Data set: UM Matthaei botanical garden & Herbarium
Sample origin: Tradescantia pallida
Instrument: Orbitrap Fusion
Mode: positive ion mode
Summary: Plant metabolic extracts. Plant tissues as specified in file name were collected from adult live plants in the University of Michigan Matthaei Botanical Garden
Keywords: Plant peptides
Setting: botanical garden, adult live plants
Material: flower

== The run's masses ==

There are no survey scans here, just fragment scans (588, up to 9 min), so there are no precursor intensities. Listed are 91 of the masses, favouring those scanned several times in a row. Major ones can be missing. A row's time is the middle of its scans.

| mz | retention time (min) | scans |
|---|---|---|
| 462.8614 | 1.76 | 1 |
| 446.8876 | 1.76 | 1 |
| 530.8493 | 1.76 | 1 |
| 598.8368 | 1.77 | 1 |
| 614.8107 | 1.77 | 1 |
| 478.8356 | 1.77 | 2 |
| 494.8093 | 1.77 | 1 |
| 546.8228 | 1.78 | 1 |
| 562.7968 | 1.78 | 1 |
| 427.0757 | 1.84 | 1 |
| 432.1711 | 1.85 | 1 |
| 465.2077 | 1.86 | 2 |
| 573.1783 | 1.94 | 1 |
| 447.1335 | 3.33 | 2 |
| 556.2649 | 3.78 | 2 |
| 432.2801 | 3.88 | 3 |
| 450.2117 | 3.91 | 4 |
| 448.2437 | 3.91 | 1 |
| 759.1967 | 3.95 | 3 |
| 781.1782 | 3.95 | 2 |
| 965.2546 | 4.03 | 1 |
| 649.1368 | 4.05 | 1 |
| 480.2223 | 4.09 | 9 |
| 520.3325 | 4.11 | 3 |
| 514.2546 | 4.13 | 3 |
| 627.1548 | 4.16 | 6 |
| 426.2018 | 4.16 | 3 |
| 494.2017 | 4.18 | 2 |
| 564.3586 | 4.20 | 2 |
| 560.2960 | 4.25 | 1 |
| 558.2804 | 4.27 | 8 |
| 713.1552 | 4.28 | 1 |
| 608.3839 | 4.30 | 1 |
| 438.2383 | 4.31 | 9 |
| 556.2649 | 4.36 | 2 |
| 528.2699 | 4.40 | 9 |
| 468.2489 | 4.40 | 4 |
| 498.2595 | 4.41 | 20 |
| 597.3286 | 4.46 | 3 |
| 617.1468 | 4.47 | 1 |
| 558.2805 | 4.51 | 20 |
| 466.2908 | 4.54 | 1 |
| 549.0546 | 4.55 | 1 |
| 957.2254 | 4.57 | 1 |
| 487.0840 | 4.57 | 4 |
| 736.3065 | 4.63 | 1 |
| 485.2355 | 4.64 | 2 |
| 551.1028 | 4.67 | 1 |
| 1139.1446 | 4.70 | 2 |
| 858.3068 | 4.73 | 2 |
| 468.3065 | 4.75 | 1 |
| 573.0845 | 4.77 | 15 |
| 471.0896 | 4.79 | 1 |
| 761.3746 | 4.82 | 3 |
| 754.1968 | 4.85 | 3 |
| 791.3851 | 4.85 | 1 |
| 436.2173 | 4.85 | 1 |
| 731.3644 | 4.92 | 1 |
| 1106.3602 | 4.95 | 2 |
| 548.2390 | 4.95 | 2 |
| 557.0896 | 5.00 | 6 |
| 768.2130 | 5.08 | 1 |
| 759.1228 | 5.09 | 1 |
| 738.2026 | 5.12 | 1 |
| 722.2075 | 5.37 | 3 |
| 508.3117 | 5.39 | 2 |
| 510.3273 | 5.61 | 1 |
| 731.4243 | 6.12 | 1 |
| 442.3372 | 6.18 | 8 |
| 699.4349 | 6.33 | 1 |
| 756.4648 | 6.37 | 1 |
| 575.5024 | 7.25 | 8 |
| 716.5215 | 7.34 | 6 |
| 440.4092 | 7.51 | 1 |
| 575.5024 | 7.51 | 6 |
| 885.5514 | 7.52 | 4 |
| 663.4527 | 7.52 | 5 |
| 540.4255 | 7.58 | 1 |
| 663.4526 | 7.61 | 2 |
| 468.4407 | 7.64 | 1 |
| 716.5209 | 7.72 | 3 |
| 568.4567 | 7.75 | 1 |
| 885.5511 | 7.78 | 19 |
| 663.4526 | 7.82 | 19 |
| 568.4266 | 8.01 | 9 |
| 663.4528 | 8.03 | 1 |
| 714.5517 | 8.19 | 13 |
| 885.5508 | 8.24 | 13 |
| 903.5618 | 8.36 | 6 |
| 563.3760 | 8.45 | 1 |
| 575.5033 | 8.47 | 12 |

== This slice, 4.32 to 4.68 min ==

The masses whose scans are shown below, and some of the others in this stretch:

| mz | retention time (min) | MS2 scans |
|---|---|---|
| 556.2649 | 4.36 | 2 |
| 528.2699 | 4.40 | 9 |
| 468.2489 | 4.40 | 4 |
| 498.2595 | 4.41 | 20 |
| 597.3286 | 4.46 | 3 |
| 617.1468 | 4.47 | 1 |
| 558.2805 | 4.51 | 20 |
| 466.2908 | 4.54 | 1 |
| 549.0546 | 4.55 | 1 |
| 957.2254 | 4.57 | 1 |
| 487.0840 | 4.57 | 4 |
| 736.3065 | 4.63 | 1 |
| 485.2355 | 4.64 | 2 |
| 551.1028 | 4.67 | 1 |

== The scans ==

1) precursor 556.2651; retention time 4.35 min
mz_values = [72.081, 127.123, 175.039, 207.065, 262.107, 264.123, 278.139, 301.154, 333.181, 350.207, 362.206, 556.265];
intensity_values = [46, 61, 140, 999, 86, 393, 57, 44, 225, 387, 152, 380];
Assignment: Ion C29H38N3O8+, likely [M+H]+ of C29H37N3O8; structure open.
Annotated peaks: 72.081: C4H10N+ | 127.123: C7H15N2+ | 175.039: C10H7O3+ | 207.065: C11H11O4+ | 262.107: C14H16NO4+ | 264.123: C14H18NO4+ | 278.139: C15H20NO4+ | 301.154: C17H21N2O3+ | 333.181: C18H25N2O4+ | 350.207: C18H28N3O4+ | 362.206: C19H28N3O4+ (loss of C10H10O4) | 556.265: C29H38N3O8+ (precursor)

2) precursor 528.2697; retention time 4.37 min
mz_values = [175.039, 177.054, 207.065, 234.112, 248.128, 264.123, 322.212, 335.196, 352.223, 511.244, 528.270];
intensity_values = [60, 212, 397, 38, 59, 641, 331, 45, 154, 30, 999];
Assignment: [M+H]+ of C28H37N3O7; a weak lead is COc1cc(C=CC(=O)N(CCCCN)CCCNC(=O)C=Cc2cc(OC)c(O)c(OC)c2)ccc1O or something close to it.
Possible structures for C28H37N3O7 [M+H]+ (probability): 0.24 COc1cc(C=CC(=O)N(CCCCN)CCCNC(=O)C=Cc2cc(OC)c(O)c(OC)c2)ccc1O | 0.14 COc1cc(C=CC(=O)NCCCCNCCCNC(=O)C=Cc2cc(OC)c(O)c(OC)c2)ccc1O | 0.09 COc1cc(C=CC(=O)NCCCCN(CCCN)C(=O)C=Cc2cc(OC)c(O)c(OC)c2)ccc1O | 0.06 COc1cc(C=CC(=O)NCCCNCCCCNC(=O)C=Cc2cc(OC)c(O)c(OC)c2)ccc1O | 0.06 COc1cc(C=CC(=O)NCCCN(CCCCN)C(=O)C=Cc2cc(OC)c(O)c(OC)c2)ccc1O | 0.41 something else
Annotated peaks: 175.039: C10H7O3+ | 177.054: C10H9O3+ | 207.065: C11H11O4+ | 234.112: C13H16NO3+ | 248.128: C14H18NO3+ | 264.123: C14H18NO4+ | 322.212: C17H28N3O3+ | 335.196: C18H27N2O4+ (loss of C10H11NO3) | 352.223: C18H30N3O4+ (loss of C10H8O3) | 511.244: C28H35N2O7+ (loss of NH3) | 528.270: C28H38N3O7+ (precursor)

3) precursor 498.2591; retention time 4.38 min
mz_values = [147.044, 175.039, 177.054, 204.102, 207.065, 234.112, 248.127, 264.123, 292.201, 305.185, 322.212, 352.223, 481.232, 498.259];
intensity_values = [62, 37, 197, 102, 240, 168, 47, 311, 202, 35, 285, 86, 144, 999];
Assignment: Ion C27H36N3O6+, likely [M+H]+ of C27H35N3O6; structure open.
Possible structures for C27H35N3O6 [M+H]+ (probability): 0.06 COc1cc(C=CC(=O)N(CCCN)CCCCNC(=O)C=Cc2ccc(O)cc2)cc(OC)c1O (in silico) | 0.05 COc1cc(C=CC(=O)NCCCNCCCCNC(=O)C=Cc2ccc(O)cc2)cc(OC)c1O (in silico) | 0.04 COc1cc(C=CC(=O)NCCCN(CCCCN)C(=O)C=Cc2ccc(O)cc2)cc(OC)c1O (in silico) | 0.85 something else
Annotated peaks: 147.044: C9H7O2+ | 175.039: C10H7O3+ | 177.054: C10H9O3+ | 204.102: C12H14NO2+ | 207.065: C11H11O4+ | 234.112: C13H16NO3+ | 248.127: C14H18NO3+ | 264.123: C14H18NO4+ | 292.201: C16H26N3O2+ | 305.185: C17H25N2O3+ (loss of C10H11NO3) | 322.212: C17H28N3O3+ (loss of C10H8O3) | 352.223: C18H30N3O4+ (loss of C9H6O2) | 481.232: C27H33N2O6+ (loss of NH3) | 498.259: C27H36N3O6+ (precursor)

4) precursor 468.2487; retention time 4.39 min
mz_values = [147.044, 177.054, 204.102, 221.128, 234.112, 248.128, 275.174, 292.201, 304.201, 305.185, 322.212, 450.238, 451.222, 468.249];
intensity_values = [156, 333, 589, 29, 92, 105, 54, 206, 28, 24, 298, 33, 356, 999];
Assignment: Ion formula C26H34N3O5+; adduct and structure open. Likely class: Cinnamic acids and derivatives.
Annotated peaks: 147.044: C9H7O2+ | 177.054: C10H9O3+ | 204.102: C12H14NO2+ | 221.128: C12H17N2O2+ | 234.112: C13H16NO3+ | 248.128: C14H18NO3+ | 275.174: C16H23N2O2+ (loss of C10H11NO3) | 292.201: C16H26N3O2+ (loss of C10H8O3) | 304.201: C17H26N3O2+ (loss of C9H8O3) | 305.185: C17H25N2O3+ (loss of C9H9NO2) | 322.212: C17H28N3O3+ (loss of C9H6O2) | 450.238: C26H32N3O4+ (loss of H2O) | 451.222: C26H31N2O5+ (loss of NH3) | 468.249: C26H34N3O5+ (precursor)

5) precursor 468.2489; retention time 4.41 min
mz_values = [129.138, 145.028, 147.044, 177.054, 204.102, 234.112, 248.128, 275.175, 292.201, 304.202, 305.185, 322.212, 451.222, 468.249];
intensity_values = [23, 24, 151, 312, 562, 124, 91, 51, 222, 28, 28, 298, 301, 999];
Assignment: Ion formula C26H34N3O5+; adduct and structure open. Likely class: Cinnamic acids and derivatives.
Annotated peaks: 129.138: C7H17N2+ | 145.028: C9H5O2+ | 147.044: C9H7O2+ | 177.054: C10H9O3+ | 204.102: C12H14NO2+ | 234.112: C13H16NO3+ | 248.128: C14H18NO3+ | 275.175: C16H23N2O2+ (loss of C10H11NO3) | 292.201: C16H26N3O2+ (loss of C10H8O3) | 304.202: C17H26N3O2+ (loss of C9H8O3) | 305.185: C17H25N2O3+ (loss of C9H9NO2) | 322.212: C17H28N3O3+ (loss of C9H6O2) | 451.222: C26H31N2O5+ (loss of NH3) | 468.249: C26H34N3O5+ (precursor)

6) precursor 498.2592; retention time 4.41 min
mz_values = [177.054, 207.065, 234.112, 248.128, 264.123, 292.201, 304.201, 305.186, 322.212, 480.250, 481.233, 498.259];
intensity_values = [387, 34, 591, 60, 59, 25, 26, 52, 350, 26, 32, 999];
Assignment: [M+H]+ of C27H35N3O6. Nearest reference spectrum Di-feruloyl-spermidine, c1(OC)cc(C=CC(=O)NCCCCNCCCNC(=O)C=Cc2ccc(O)c(OC)c2)ccc1O; the fit is partial, so an isomer is as likely. (Phenols).
Annotated peaks: 177.054: C10H9O3+ | 234.112: C13H16NO3+ | 305.186: C17H25N2O3+ (loss of C10H11NO3) | 322.212: C17H28N3O3+ (loss of C10H8O3) | 498.259: C27H36N3O6+ (precursor)

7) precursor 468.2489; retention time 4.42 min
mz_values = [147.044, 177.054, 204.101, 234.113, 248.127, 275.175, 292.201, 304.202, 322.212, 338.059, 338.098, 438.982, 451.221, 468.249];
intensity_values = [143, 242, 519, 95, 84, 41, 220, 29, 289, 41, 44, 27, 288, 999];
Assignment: Ion formula C26H34N3O5+; adduct and structure open. Likely class: Cinnamic acids and derivatives.
Annotated peaks: 147.044: C9H7O2+ | 177.054: C10H9O3+ | 204.101: C12H14NO2+ | 234.113: C13H16NO3+ | 248.127: C14H18NO3+ | 275.175: C16H23N2O2+ (loss of C10H11NO3) | 292.201: C16H26N3O2+ (loss of C10H8O3) | 304.202: C17H26N3O2+ (loss of C9H8O3) | 322.212: C17H28N3O3+ (loss of C9H6O2) | 451.221: C26H31N2O5+ (loss of NH3) | 468.249: C26H34N3O5+ (precursor)

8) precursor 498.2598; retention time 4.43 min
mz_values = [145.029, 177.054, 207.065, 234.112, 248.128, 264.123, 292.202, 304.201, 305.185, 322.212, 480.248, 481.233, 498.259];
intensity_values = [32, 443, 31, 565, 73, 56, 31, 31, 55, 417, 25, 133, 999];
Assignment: Ion formula C27H36N3O6+; adduct and structure open. Likely class: Phenols.
Annotated peaks: 145.029: C9H5O2+ | 177.054: C10H9O3+ | 207.065: C11H11O4+ | 234.112: C13H16NO3+ | 248.128: C14H18NO3+ | 264.123: C14H18NO4+ | 292.202: C16H26N3O2+ | 304.201: C17H26N3O2+ (loss of C10H10O4) | 305.185: C17H25N2O3+ (loss of C10H11NO3) | 322.212: C17H28N3O3+ (loss of C10H8O3) | 480.248: C27H34N3O5+ (loss of H2O) | 481.233: C27H33N2O6+ (loss of NH3) | 498.259: C27H36N3O6+ (precursor)

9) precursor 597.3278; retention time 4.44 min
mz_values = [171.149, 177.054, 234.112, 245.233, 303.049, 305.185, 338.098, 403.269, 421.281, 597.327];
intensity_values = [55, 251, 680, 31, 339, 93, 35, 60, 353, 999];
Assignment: Ion C32H45N4O7+, likely [M+H]+ of C32H44N4O7; structure open.
Possible structures for C32H44N4O7 [M+H]+ (probability): 0.15 COc1cc(C=CC(=O)NCCCNCCCCN(CCCNC(C)=O)C(=O)C=Cc2ccc(O)c(OC)c2)ccc1O (in silico) | 0.03 COc1cc(C=CC(=O)NCCCNCCCCNCCCNC(=O)C=Cc2ccc(OC(C)=O)c(OC)c2)ccc1O (in silico) | 0.82 something else
Annotated peaks: 171.149: C9H19N2O+ | 177.054: C10H9O3+ | 234.112: C13H16NO3+ | 245.233: C12H29N4O+ | 303.049: C15H11O7+ | 305.185: C17H25N2O3+ | 338.098: C14H16N3O7+ | 421.281: C22H37N4O4+ (loss of C10H8O3) | 597.327: C32H45N4O7+ (precursor)

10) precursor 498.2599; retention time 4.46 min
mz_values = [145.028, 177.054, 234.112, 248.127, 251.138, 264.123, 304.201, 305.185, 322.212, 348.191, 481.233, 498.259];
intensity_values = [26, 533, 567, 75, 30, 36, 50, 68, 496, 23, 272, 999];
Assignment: [M+H]+ of C27H35N3O6: Di-feruloyl-spermidine, COc1cc(C=CC(=O)NCCCCNCCCNC(=O)C=Cc2ccc(O)c(OC)c2)ccc1O, or an isomer much like it. Likely class: Phenols.
Possible structures for C27H35N3O6 [M+H]+ (probability): 0.42 Di-feruloyl-spermidine, COc1cc(C=CC(=O)NCCCCNCCCNC(=O)C=Cc2ccc(O)c(OC)c2)ccc1O | 0.14 COc1cc(C=CC(=O)NCCCN(CCCCN)C(=O)C=Cc2ccc(O)c(OC)c2)ccc1O | 0.10 COc1cc(C=CC(=O)NCCCCN(CCCN)C(=O)C=Cc2ccc(O)c(OC)c2)ccc1O | 0.34 something else
Annotated peaks: 145.028: C9H5O2+ | 177.054: C10H9O3+ | 234.112: C13H16NO3+ | 248.127: C14H18NO3+ | 251.138: C13H19N2O3+ | 264.123: C14H18NO4+ | 304.201: C17H26N3O2+ (loss of C10H10O4) | 305.185: C17H25N2O3+ (loss of C10H11NO3) | 322.212: C17H28N3O3+ (loss of C10H8O3) | 348.191: C18H26N3O4+ (loss of C9H10O2) | 481.233: C27H33N2O6+ (loss of NH3) | 498.259: C27H36N3O6+ (precursor)

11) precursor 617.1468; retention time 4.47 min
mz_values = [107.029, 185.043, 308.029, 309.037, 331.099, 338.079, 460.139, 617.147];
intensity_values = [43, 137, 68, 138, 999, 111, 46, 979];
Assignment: [M+Na]+ of C27H30O15; probably kaempferol-3-O-rutinoside, CC1OC(OCC2OC(Oc3c(-c4ccc(O)cc4)oc4cc(O)cc(O)c4c3=O)C(O)C(O)C2O)C(O)C(O)C1O or a near isomer. Likely class: Flavonoids.
Annotated peaks: 185.043: C6H10NaO5+ | 309.037: C15H10NaO6+ | 331.099: C12H20NaO9+ | 338.079: C19H14O6+• | 617.147: C27H30NaO15+ (precursor)

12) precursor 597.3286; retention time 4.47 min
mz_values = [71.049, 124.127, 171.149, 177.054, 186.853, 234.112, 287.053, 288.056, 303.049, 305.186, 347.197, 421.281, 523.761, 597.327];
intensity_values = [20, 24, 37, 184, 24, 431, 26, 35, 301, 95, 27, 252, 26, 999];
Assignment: Ion C32H45N4O7+, likely [M+H]+ of C32H44N4O7; structure open.
Possible structures for C32H44N4O7 [M+H]+ (probability): 0.15 COc1cc(C=CC(=O)NCCCNCCCCN(CCCNC(C)=O)C(=O)C=Cc2ccc(O)c(OC)c2)ccc1O (in silico) | 0.03 COc1cc(C=CC(=O)NCCCNCCCCNCCCNC(=O)C=Cc2ccc(OC(C)=O)c(OC)c2)ccc1O (in silico) | 0.82 something else
Annotated peaks: 71.049: C4H7O+ | 171.149: C9H19N2O+ | 177.054: C10H9O3+ | 234.112: C13H16NO3+ | 305.186: C17H25N2O3+ | 347.197: C19H27N2O4+ | 421.281: C22H37N4O4+ (loss of C10H8O3) | 597.327: C32H45N4O7+ (precursor)

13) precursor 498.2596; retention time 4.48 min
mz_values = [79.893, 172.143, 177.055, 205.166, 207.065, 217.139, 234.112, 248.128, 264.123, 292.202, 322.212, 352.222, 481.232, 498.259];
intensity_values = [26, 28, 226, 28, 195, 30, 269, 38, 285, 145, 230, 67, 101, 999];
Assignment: Ion C27H36N3O6+, likely [M+H]+ of C27H35N3O6; structure open.
Possible structures for C27H35N3O6 [M+H]+ (probability): 0.06 COc1cc(C=CC(=O)N(CCCN)CCCCNC(=O)C=Cc2ccc(O)cc2)cc(OC)c1O (in silico) | 0.05 COc1cc(C=CC(=O)NCCCNCCCCNC(=O)C=Cc2ccc(O)cc2)cc(OC)c1O (in silico) | 0.04 COc1cc(C=CC(=O)NCCCN(CCCCN)C(=O)C=Cc2ccc(O)cc2)cc(OC)c1O (in silico) | 0.85 something else
Annotated peaks: 177.055: C10H9O3+ | 207.065: C11H11O4+ | 234.112: C13H16NO3+ | 248.128: C14H18NO3+ | 264.123: C14H18NO4+ | 292.202: C16H26N3O2+ | 322.212: C17H28N3O3+ (loss of C10H8O3) | 352.222: C18H30N3O4+ (loss of C9H6O2) | 481.232: C27H33N2O6+ (loss of NH3) | 498.259: C27H36N3O6+ (precursor)

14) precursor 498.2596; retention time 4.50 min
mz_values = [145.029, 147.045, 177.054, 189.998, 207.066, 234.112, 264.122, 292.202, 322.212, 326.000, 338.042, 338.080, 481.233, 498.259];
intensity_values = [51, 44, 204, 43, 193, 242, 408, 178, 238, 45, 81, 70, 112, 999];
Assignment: Ion C27H36N3O6+, likely [M+H]+ of C27H35N3O6; structure open.
Possible structures for C27H35N3O6 [M+H]+ (probability): 0.06 COc1cc(C=CC(=O)N(CCCN)CCCCNC(=O)C=Cc2ccc(O)cc2)cc(OC)c1O (in silico) | 0.05 COc1cc(C=CC(=O)NCCCNCCCCNC(=O)C=Cc2ccc(O)cc2)cc(OC)c1O (in silico) | 0.04 COc1cc(C=CC(=O)NCCCN(CCCCN)C(=O)C=Cc2ccc(O)cc2)cc(OC)c1O (in silico) | 0.85 something else
Annotated peaks: 145.029: C9H5O2+ | 147.045: C9H7O2+ | 177.054: C8H7N3O2+• | 207.066: C11H11O4+ | 234.112: C13H16NO3+ | 264.122: C14H18NO4+ | 292.202: C16H26N3O2+ | 322.212: C17H28N3O3+ (loss of C10H8O3) | 338.080: C19H14O6+• | 481.233: C27H33N2O6+ (loss of NH3) | 498.259: C27H36N3O6+ (precursor)

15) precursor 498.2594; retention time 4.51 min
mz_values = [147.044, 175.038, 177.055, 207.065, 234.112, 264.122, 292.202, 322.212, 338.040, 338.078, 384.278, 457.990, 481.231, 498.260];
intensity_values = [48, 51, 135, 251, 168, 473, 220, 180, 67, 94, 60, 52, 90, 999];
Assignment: Ion C27H36N3O6+, likely [M+H]+ of C27H35N3O6; structure open.
Possible structures for C27H35N3O6 [M+H]+ (probability): 0.06 COc1cc(C=CC(=O)N(CCCN)CCCCNC(=O)C=Cc2ccc(O)cc2)cc(OC)c1O (in silico) | 0.05 COc1cc(C=CC(=O)NCCCNCCCCNC(=O)C=Cc2ccc(O)cc2)cc(OC)c1O (in silico) | 0.04 COc1cc(C=CC(=O)NCCCN(CCCCN)C(=O)C=Cc2ccc(O)cc2)cc(OC)c1O (in silico) | 0.85 something else
Annotated peaks: 147.044: C9H7O2+ | 175.038: C10H7O3+ | 177.055: C10H9O3+ | 207.065: C11H11O4+ | 234.112: C13H16NO3+ | 264.122: C14H18NO4+ | 292.202: C16H26N3O2+ | 322.212: C17H28N3O3+ (loss of C10H8O3) | 338.078: C19H14O6+• | 384.278: C24H36N2O2+• | 498.260: C27H36N3O6+ (precursor)

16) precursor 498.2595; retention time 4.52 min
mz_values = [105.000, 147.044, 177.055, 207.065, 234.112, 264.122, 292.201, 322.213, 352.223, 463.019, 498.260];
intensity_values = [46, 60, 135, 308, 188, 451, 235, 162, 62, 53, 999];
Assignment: Ion C27H36N3O6+, likely [M+H]+ of C27H35N3O6; structure open.
Possible structures for C27H35N3O6 [M+H]+ (probability): 0.06 COc1cc(C=CC(=O)N(CCCN)CCCCNC(=O)C=Cc2ccc(O)cc2)cc(OC)c1O (in silico) | 0.05 COc1cc(C=CC(=O)NCCCNCCCCNC(=O)C=Cc2ccc(O)cc2)cc(OC)c1O (in silico) | 0.04 COc1cc(C=CC(=O)NCCCN(CCCCN)C(=O)C=Cc2ccc(O)cc2)cc(OC)c1O (in silico) | 0.85 something else
Annotated peaks: 147.044: C9H7O2+ | 177.055: C10H9O3+ | 207.065: C11H11O4+ | 234.112: C13H16NO3+ | 264.122: C14H18NO4+ | 292.201: C16H26N3O2+ | 322.213: C17H28N3O3+ (loss of C10H8O3) | 352.223: C18H30N3O4+ (loss of C9H6O2) | 498.260: C27H36N3O6+ (precursor)

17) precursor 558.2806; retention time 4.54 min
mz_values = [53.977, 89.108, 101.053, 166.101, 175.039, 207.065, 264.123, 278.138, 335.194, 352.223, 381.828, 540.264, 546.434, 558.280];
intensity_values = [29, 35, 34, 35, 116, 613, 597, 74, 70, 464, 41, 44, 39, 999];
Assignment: Tentatively N(1),N(8)-bis(sinapoyl)-spermidine, COc1cc(C=CC(=O)NCCCCNCCCNC(=O)C=Cc2cc(OC)c(O)c(OC)c2)cc(OC)c1O (C29H39N3O8, [M+H]+).
Possible structures for C29H39N3O8 [M+H]+ (probability): 0.54 N(1),N(8)-bis(sinapoyl)-spermidine, COc1cc(C=CC(=O)NCCCCNCCCNC(=O)C=Cc2cc(OC)c(O)c(OC)c2)cc(OC)c1O | 0.11 COc1cc(C=CC(=O)NCCCCN(CCCN)C(=O)C=Cc2cc(OC)c(O)c(OC)c2)cc(OC)c1O | 0.09 COc1cc(C=CC(=O)NCCCN(CCCCN)C(=O)C=Cc2cc(OC)c(O)c(OC)c2)cc(OC)c1O | 0.26 something else
Annotated peaks: 89.108: C4H13N2+ | 175.039: C10H7O3+ | 207.065: C11H11O4+ | 264.123: C14H18NO4+ | 278.138: C15H20NO4+ | 352.223: C18H30N3O4+ | 558.280: C29H40N3O8+ (precursor)

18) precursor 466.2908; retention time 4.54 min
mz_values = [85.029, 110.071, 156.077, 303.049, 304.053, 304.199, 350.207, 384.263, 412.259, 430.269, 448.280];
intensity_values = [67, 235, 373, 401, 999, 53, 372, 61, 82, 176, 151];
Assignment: Ion C24H40N3O6+, likely [M+H]+ of C24H39N3O6; structure open. Much of the strong signal is not assigned to this ion.

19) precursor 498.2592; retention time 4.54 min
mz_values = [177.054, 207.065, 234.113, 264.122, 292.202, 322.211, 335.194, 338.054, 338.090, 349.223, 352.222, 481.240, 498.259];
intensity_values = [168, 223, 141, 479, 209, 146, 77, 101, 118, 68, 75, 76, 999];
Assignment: Ion C27H36N3O6+, likely [M+H]+ of C27H35N3O6; structure open.
Possible structures for C27H35N3O6 [M+H]+ (probability): 0.06 COc1cc(C=CC(=O)N(CCCN)CCCCNC(=O)C=Cc2ccc(O)cc2)cc(OC)c1O (in silico) | 0.05 COc1cc(C=CC(=O)NCCCNCCCCNC(=O)C=Cc2ccc(O)cc2)cc(OC)c1O (in silico) | 0.04 COc1cc(C=CC(=O)NCCCN(CCCCN)C(=O)C=Cc2ccc(O)cc2)cc(OC)c1O (in silico) | 0.85 something else
Annotated peaks: 177.054: C10H9O3+ | 207.065: C11H11O4+ | 234.113: C13H16NO3+ | 264.122: C14H18NO4+ | 292.202: C16H26N3O2+ | 322.211: C17H28N3O3+ (loss of C10H8O3) | 338.090: C18H14N2O5+• | 352.222: C18H30N3O4+ (loss of C9H6O2) | 498.259: C27H36N3O6+ (precursor)

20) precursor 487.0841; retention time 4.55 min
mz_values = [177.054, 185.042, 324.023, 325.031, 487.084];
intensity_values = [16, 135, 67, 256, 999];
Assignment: [M+Na]+ of C21H20O12; a weak lead is Hyperoside, O=c1c(OC2OC(CO)C(O)C(O)C2O)c(-c2ccc(O)c(O)c2)oc2cc(O)cc(O)c12 or something close to it. Likely class: Flavonoids.
Annotated peaks: 177.054: C10H9O3+ | 185.042: C6H10NaO5+ | 324.023: C15H9NaO7+• | 325.031: C15H10NaO7+ (loss of C6H10O5) | 487.084: C21H20NaO12+ (precursor)

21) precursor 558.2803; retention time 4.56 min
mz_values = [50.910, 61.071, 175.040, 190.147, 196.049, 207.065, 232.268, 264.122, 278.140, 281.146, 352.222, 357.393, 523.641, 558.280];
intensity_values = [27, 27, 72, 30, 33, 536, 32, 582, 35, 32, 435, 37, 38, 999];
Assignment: Tentatively N(1),N(8)-bis(sinapoyl)-spermidine, COc1cc(C=CC(=O)NCCCCNCCCNC(=O)C=Cc2cc(OC)c(O)c(OC)c2)cc(OC)c1O (C29H39N3O8, [M+H]+).
Possible structures for C29H39N3O8 [M+H]+ (probability): 0.53 N(1),N(8)-bis(sinapoyl)-spermidine, COc1cc(C=CC(=O)NCCCCNCCCNC(=O)C=Cc2cc(OC)c(O)c(OC)c2)cc(OC)c1O | 0.11 COc1cc(C=CC(=O)NCCCCN(CCCN)C(=O)C=Cc2cc(OC)c(O)c(OC)c2)cc(OC)c1O | 0.09 COc1cc(C=CC(=O)NCCCN(CCCCN)C(=O)C=Cc2cc(OC)c(O)c(OC)c2)cc(OC)c1O | 0.27 something else
Annotated peaks: 175.040: C10H7O3+ | 207.065: C11H11O4+ | 264.122: C14H18NO4+ | 352.222: C18H30N3O4+ | 558.280: C29H40N3O8+ (precursor)

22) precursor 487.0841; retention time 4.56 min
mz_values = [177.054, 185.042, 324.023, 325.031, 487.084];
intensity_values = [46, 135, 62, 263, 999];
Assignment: [M+Na]+ of C21H20O12; a weak lead is Hyperoside, O=c1c(OC2OC(CO)C(O)C(O)C2O)c(-c2ccc(O)c(O)c2)oc2cc(O)cc(O)c12 or something close to it. Likely class: Flavonoids.
Annotated peaks: 177.054: C10H9O3+ | 185.042: C6H10NaO5+ | 324.023: C15H9NaO7+• | 325.031: C15H10NaO7+ (loss of C6H10O5) | 487.084: C21H20NaO12+ (precursor)

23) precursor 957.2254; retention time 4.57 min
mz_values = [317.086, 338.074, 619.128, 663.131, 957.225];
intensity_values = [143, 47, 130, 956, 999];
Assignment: Ion C42H46NaO24+, likely [M+Na]+ of C42H46O24; structure open.
Annotated peaks: 663.131: C31H28NaO15+ | 957.225: C42H46NaO24+ (precursor)

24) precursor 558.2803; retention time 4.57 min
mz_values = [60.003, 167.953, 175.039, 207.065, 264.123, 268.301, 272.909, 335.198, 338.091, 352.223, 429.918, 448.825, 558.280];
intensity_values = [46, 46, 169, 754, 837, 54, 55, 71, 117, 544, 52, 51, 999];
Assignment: Tentatively N(1),N(8)-bis(sinapoyl)-spermidine, COc1cc(C=CC(=O)NCCCCNCCCNC(=O)C=Cc2cc(OC)c(O)c(OC)c2)cc(OC)c1O (C29H39N3O8, [M+H]+).
Possible structures for C29H39N3O8 [M+H]+ (probability): 0.53 N(1),N(8)-bis(sinapoyl)-spermidine, COc1cc(C=CC(=O)NCCCCNCCCNC(=O)C=Cc2cc(OC)c(O)c(OC)c2)cc(OC)c1O | 0.11 COc1cc(C=CC(=O)NCCCCN(CCCN)C(=O)C=Cc2cc(OC)c(O)c(OC)c2)cc(OC)c1O | 0.09 COc1cc(C=CC(=O)NCCCN(CCCCN)C(=O)C=Cc2cc(OC)c(O)c(OC)c2)cc(OC)c1O | 0.27 something else
Annotated peaks: 175.039: C10H7O3+ | 207.065: C11H11O4+ | 264.123: C14H18NO4+ | 335.198: C18H27N2O4+ | 338.091: C18H14N2O5+• | 352.223: C18H30N3O4+ | 558.280: C29H40N3O8+ (precursor)

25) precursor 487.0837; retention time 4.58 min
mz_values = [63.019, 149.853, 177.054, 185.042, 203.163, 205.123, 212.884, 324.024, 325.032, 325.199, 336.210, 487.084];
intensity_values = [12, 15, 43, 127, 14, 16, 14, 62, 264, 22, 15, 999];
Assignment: [M+Na]+ of C21H20O12; a weak lead is Hyperoside, O=c1c(OC2OC(CO)C(O)C(O)C2O)c(-c2ccc(O)c(O)c2)oc2cc(O)cc(O)c12 or something close to it. Likely class: Flavonoids.
Annotated peaks: 177.054: C10H9O3+ | 185.042: C6H10NaO5+ | 205.123: C13H17O2+ | 324.024: C15H9NaO7+• | 325.032: C15H10NaO7+ (loss of C6H10O5) | 487.084: C21H20NaO12+ (precursor)

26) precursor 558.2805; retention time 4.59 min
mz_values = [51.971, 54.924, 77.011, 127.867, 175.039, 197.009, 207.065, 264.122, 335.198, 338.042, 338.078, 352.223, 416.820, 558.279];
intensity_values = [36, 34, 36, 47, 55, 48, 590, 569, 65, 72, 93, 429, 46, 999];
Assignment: Tentatively N(1),N(8)-bis(sinapoyl)-spermidine, COc1cc(C=CC(=O)NCCCCNCCCNC(=O)C=Cc2cc(OC)c(O)c(OC)c2)cc(OC)c1O (C29H39N3O8, [M+H]+).
Possible structures for C29H39N3O8 [M+H]+ (probability): 0.52 N(1),N(8)-bis(sinapoyl)-spermidine, COc1cc(C=CC(=O)NCCCCNCCCNC(=O)C=Cc2cc(OC)c(O)c(OC)c2)cc(OC)c1O | 0.11 COc1cc(C=CC(=O)NCCCCN(CCCN)C(=O)C=Cc2cc(OC)c(O)c(OC)c2)cc(OC)c1O | 0.09 COc1cc(C=CC(=O)NCCCN(CCCCN)C(=O)C=Cc2cc(OC)c(O)c(OC)c2)cc(OC)c1O | 0.28 something else
Annotated peaks: 175.039: C10H7O3+ | 197.009: C8H5O6+ | 207.065: C11H11O4+ | 264.122: C14H18NO4+ | 335.198: C18H27N2O4+ | 338.078: C19H14O6+• | 352.223: C18H30N3O4+ | 558.279: C29H40N3O8+ (precursor)

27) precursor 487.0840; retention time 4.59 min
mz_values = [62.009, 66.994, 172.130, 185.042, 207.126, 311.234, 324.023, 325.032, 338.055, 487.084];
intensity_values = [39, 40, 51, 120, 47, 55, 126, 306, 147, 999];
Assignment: [M+Na]+ of C21H20O12; a weak lead is Hyperoside, O=c1c(OC2OC(CO)C(O)C(O)C2O)c(-c2ccc(O)c(O)c2)oc2cc(O)cc(O)c12 or something close to it. Likely class: Flavonoids.
Annotated peaks: 185.042: C6H10NaO5+ | 324.023: C15H9NaO7+• | 325.032: C15H10NaO7+ (loss of C6H10O5) | 487.084: C21H20NaO12+ (precursor)

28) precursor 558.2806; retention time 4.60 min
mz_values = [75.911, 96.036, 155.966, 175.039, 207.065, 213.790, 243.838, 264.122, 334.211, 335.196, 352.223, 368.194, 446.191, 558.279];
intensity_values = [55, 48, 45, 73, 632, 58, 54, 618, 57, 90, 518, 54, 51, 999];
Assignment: Tentatively N(1),N(8)-bis(sinapoyl)-spermidine, COc1cc(C=CC(=O)NCCCCNCCCNC(=O)C=Cc2cc(OC)c(O)c(OC)c2)cc(OC)c1O (C29H39N3O8, [M+H]+).
Possible structures for C29H39N3O8 [M+H]+ (probability): 0.53 N(1),N(8)-bis(sinapoyl)-spermidine, COc1cc(C=CC(=O)NCCCCNCCCNC(=O)C=Cc2cc(OC)c(O)c(OC)c2)cc(OC)c1O | 0.11 COc1cc(C=CC(=O)NCCCCN(CCCN)C(=O)C=Cc2cc(OC)c(O)c(OC)c2)cc(OC)c1O | 0.09 COc1cc(C=CC(=O)NCCCN(CCCCN)C(=O)C=Cc2cc(OC)c(O)c(OC)c2)cc(OC)c1O | 0.27 something else
Annotated peaks: 175.039: C10H7O3+ | 207.065: C11H11O4+ | 264.122: C14H18NO4+ | 335.196: C18H27N2O4+ | 352.223: C18H30N3O4+ | 446.191: C22H28N3O7+ (loss of C7H12O) | 558.279: C29H40N3O8+ (precursor)

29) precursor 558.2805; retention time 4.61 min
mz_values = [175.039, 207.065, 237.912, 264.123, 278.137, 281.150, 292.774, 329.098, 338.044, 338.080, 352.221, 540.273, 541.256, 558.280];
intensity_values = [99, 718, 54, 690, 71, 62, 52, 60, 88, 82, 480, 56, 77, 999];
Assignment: Tentatively N(1),N(8)-bis(sinapoyl)-spermidine, COc1cc(C=CC(=O)NCCCCNCCCNC(=O)C=Cc2cc(OC)c(O)c(OC)c2)cc(OC)c1O (C29H39N3O8, [M+H]+).
Possible structures for C29H39N3O8 [M+H]+ (probability): 0.53 N(1),N(8)-bis(sinapoyl)-spermidine, COc1cc(C=CC(=O)NCCCCNCCCNC(=O)C=Cc2cc(OC)c(O)c(OC)c2)cc(OC)c1O | 0.11 COc1cc(C=CC(=O)NCCCCN(CCCN)C(=O)C=Cc2cc(OC)c(O)c(OC)c2)cc(OC)c1O | 0.09 COc1cc(C=CC(=O)NCCCN(CCCCN)C(=O)C=Cc2cc(OC)c(O)c(OC)c2)cc(OC)c1O | 0.27 something else
Annotated peaks: 175.039: C10H7O3+ | 207.065: C11H11O4+ | 264.123: C14H18NO4+ | 281.150: C14H21N2O4+ | 329.098: C13H17N2O8+ | 338.080: C19H14O6+• | 540.273: C29H38N3O7+ (loss of H2O) | 541.256: C29H37N2O8+ (loss of NH3) | 558.280: C29H40N3O8+ (precursor)

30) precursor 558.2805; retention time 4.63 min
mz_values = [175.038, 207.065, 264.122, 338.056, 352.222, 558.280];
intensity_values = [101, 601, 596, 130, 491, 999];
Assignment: Tentatively N(1),N(8)-bis(sinapoyl)-spermidine, COc1cc(C=CC(=O)NCCCCNCCCNC(=O)C=Cc2cc(OC)c(O)c(OC)c2)cc(OC)c1O (C29H39N3O8, [M+H]+).
Possible structures for C29H39N3O8 [M+H]+ (probability): 0.53 N(1),N(8)-bis(sinapoyl)-spermidine, COc1cc(C=CC(=O)NCCCCNCCCNC(=O)C=Cc2cc(OC)c(O)c(OC)c2)cc(OC)c1O | 0.11 COc1cc(C=CC(=O)NCCCCN(CCCN)C(=O)C=Cc2cc(OC)c(O)c(OC)c2)cc(OC)c1O | 0.09 COc1cc(C=CC(=O)NCCCN(CCCCN)C(=O)C=Cc2cc(OC)c(O)c(OC)c2)cc(OC)c1O | 0.27 something else
Annotated peaks: 175.038: C10H7O3+ | 207.065: C11H11O4+ | 352.222: C18H30N3O4+ | 558.280: C29H40N3O8+ (precursor)

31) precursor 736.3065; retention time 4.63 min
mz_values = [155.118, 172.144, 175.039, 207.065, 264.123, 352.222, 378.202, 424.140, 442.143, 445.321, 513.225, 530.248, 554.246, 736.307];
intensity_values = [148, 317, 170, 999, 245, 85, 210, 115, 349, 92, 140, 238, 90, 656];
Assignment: Ion C38H46N3O12+, likely [M+H]+ of C38H45N3O12; structure open.
Possible structures for C38H45N3O12 [M+H]+ (probability): 0.29 N(1),N(5)-dihydroxyferuloyl-N(10)-sinapoyl spermidine, COc1cc(C=CC(=O)NCCCN(CCCCNC(=O)C=Cc2cc(OC)c(O)c(OC)c2)C(=O)C=Cc2cc(O)c(O)c(OC)c2)cc(O)c1O | 0.14 COc1cc(C=CC(=O)NCCCCN(CCCNC(=O)C=Cc2cc(OC)c(O)c(OC)c2)C(=O)C=Cc2cc(O)c(O)c(OC)c2)cc(O)c1O | 0.57 something else
Annotated peaks: 155.118: C8H15N2O+ | 172.144: C8H18N3O+ | 175.039: C10H7O3+ | 207.065: C11H11O4+ | 264.123: C14H18NO4+ | 352.222: C18H30N3O4+ | 378.202: C19H28N3O5+ | 424.140: C23H22NO7+ | 442.143: C27H22O6+• | 445.321: C30H41N2O+ | 513.225: C27H33N2O8+ | 530.248: C27H36N3O8+ | 554.246: C36H32N3O3+ | 736.307: C38H46N3O12+ (precursor)

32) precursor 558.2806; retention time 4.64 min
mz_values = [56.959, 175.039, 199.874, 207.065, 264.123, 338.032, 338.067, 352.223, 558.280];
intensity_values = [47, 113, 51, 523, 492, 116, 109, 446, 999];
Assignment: Tentatively N(1),N(8)-bis(sinapoyl)-spermidine, COc1cc(C=CC(=O)NCCCCNCCCNC(=O)C=Cc2cc(OC)c(O)c(OC)c2)cc(OC)c1O (C29H39N3O8, [M+H]+).
Possible structures for C29H39N3O8 [M+H]+ (probability): 0.52 N(1),N(8)-bis(sinapoyl)-spermidine, COc1cc(C=CC(=O)NCCCCNCCCNC(=O)C=Cc2cc(OC)c(O)c(OC)c2)cc(OC)c1O | 0.11 COc1cc(C=CC(=O)NCCCCN(CCCN)C(=O)C=Cc2cc(OC)c(O)c(OC)c2)cc(OC)c1O | 0.09 COc1cc(C=CC(=O)NCCCN(CCCCN)C(=O)C=Cc2cc(OC)c(O)c(OC)c2)cc(OC)c1O | 0.28 something else
Annotated peaks: 175.039: C10H7O3+ | 207.065: C11H11O4+ | 264.123: C14H18NO4+ | 352.223: C18H30N3O4+ | 558.280: C29H40N3O8+ (precursor)

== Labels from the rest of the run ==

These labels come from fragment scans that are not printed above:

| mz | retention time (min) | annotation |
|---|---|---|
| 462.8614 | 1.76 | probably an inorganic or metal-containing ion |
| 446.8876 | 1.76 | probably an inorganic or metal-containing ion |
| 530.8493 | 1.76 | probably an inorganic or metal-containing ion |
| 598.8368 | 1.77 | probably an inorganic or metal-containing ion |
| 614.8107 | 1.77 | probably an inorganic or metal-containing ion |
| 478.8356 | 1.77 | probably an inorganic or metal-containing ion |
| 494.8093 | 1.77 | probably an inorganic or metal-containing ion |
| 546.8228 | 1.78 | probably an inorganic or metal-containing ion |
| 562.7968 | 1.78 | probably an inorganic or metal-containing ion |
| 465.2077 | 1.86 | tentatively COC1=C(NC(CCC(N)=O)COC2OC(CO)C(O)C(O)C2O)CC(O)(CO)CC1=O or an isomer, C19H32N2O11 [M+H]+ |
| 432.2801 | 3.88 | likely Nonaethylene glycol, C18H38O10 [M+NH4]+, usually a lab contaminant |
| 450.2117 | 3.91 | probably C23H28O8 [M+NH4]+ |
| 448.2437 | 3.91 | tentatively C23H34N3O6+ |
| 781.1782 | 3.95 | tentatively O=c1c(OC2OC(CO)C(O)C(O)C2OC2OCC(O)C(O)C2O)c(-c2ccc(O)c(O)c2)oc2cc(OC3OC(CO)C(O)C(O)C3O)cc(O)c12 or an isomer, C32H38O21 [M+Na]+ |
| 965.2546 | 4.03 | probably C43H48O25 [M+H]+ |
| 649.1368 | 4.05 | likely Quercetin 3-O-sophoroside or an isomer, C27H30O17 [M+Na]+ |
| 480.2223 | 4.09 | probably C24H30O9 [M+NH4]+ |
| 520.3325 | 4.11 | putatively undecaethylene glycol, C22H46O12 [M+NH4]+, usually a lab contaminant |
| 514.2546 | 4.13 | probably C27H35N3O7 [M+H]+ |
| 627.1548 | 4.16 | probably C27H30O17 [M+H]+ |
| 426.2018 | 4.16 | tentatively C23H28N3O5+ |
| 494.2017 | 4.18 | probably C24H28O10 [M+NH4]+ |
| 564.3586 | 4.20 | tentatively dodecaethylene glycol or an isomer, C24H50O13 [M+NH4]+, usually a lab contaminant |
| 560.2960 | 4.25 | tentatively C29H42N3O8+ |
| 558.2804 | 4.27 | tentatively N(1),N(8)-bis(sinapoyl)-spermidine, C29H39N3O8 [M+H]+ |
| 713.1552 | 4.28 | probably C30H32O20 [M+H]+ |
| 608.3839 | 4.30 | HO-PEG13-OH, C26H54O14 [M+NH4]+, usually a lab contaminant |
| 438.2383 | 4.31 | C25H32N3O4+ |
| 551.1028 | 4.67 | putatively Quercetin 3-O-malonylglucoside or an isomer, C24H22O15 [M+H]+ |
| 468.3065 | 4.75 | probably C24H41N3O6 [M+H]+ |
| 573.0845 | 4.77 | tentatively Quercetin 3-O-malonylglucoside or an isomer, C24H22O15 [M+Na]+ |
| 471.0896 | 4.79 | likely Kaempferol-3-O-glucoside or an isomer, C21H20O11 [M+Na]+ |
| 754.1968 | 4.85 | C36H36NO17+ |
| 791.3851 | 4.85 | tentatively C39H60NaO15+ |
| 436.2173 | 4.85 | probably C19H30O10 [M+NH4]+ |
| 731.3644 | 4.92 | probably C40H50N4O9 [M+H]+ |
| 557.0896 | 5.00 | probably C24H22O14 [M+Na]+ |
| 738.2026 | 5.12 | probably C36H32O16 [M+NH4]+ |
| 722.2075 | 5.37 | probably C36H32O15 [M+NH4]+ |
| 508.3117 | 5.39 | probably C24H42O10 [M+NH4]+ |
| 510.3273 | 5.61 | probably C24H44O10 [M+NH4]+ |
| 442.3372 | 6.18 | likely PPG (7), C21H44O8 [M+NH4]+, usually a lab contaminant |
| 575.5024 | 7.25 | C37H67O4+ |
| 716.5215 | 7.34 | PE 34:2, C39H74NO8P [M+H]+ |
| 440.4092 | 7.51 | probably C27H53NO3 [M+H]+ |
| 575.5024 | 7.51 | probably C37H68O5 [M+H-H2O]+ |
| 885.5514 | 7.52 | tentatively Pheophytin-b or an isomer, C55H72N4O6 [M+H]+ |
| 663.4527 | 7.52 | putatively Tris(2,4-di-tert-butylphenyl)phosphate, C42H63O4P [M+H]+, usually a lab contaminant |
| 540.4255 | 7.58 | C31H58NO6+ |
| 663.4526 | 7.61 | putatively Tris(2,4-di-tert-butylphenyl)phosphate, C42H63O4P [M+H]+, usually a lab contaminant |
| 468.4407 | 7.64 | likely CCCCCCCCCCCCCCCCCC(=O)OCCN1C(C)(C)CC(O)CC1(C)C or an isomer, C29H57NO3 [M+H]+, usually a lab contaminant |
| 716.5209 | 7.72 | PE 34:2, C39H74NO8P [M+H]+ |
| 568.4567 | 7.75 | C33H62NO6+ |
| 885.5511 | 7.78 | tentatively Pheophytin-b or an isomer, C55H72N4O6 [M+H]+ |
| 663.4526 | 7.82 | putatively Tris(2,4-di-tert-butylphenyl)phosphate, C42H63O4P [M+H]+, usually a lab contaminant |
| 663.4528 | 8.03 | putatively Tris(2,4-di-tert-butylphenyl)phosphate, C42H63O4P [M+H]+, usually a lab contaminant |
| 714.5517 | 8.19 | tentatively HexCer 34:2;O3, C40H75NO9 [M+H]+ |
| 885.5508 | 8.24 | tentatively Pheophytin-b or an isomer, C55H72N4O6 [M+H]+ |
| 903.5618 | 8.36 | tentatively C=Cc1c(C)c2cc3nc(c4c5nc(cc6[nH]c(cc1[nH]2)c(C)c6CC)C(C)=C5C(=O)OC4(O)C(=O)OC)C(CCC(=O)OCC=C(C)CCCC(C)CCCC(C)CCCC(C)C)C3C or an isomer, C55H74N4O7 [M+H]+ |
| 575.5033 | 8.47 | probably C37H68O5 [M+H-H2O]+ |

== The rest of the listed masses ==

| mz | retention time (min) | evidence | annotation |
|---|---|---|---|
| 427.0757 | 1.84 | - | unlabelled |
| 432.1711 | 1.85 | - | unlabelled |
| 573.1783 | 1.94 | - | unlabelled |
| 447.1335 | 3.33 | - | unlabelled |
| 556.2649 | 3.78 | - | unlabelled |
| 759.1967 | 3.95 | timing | probably [M+H]+ of the molecule that gives 781.1782 (C32H38O21) |
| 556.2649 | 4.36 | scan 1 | probably C29H37N3O8 [M+H]+ |
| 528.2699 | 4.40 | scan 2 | tentatively COc1cc(C=CC(=O)N(CCCCN)CCCNC(=O)C=Cc2cc(OC)c(O)c(OC)c2)ccc1O or an isomer, C28H37N3O7 [M+H]+ |
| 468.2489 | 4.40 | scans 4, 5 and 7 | C26H34N3O5+ |
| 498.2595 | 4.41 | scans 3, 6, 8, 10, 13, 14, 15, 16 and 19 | Di-feruloyl-spermidine or an isomer, C27H35N3O6 [M+H]+ |
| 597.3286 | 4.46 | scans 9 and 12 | probably C32H44N4O7 [M+H]+ |
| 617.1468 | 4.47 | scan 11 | likely kaempferol-3-O-rutinoside or an isomer, C27H30O15 [M+Na]+ |
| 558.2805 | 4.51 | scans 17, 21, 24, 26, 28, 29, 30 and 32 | tentatively N(1),N(8)-bis(sinapoyl)-spermidine, C29H39N3O8 [M+H]+ |
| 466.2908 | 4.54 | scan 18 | probably C24H39N3O6 [M+H]+ (the spectrum may be mixed) |
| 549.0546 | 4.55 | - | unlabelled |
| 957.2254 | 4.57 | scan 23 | probably C42H46O24 [M+Na]+ |
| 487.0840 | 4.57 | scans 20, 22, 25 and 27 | tentatively Hyperoside or an isomer, C21H20O12 [M+Na]+ |
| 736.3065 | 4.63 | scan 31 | probably C38H45N3O12 [M+H]+ |
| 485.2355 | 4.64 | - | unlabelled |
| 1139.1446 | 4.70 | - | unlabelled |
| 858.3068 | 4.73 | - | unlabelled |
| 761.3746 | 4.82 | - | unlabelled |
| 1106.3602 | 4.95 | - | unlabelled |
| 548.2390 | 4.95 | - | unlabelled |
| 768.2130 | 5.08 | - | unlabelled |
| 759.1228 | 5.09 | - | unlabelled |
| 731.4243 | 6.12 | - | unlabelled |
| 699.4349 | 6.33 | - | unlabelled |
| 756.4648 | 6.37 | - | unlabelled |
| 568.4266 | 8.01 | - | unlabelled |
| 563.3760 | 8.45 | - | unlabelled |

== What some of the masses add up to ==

- At 3.95 min, 2 masses probably come from one molecule, tentatively O=c1c(OC2OC(CO)C(O)C(O)C2OC2OCC(O)C(O)C2O)c(-c2ccc(O)c(O)c2)oc2cc(OC3OC(CO)C(O)C(O)C3O)cc(O)c12 or an isomer (C32H38O21): 781.1782 [M+Na]+ and 759.1967 [M+H]+.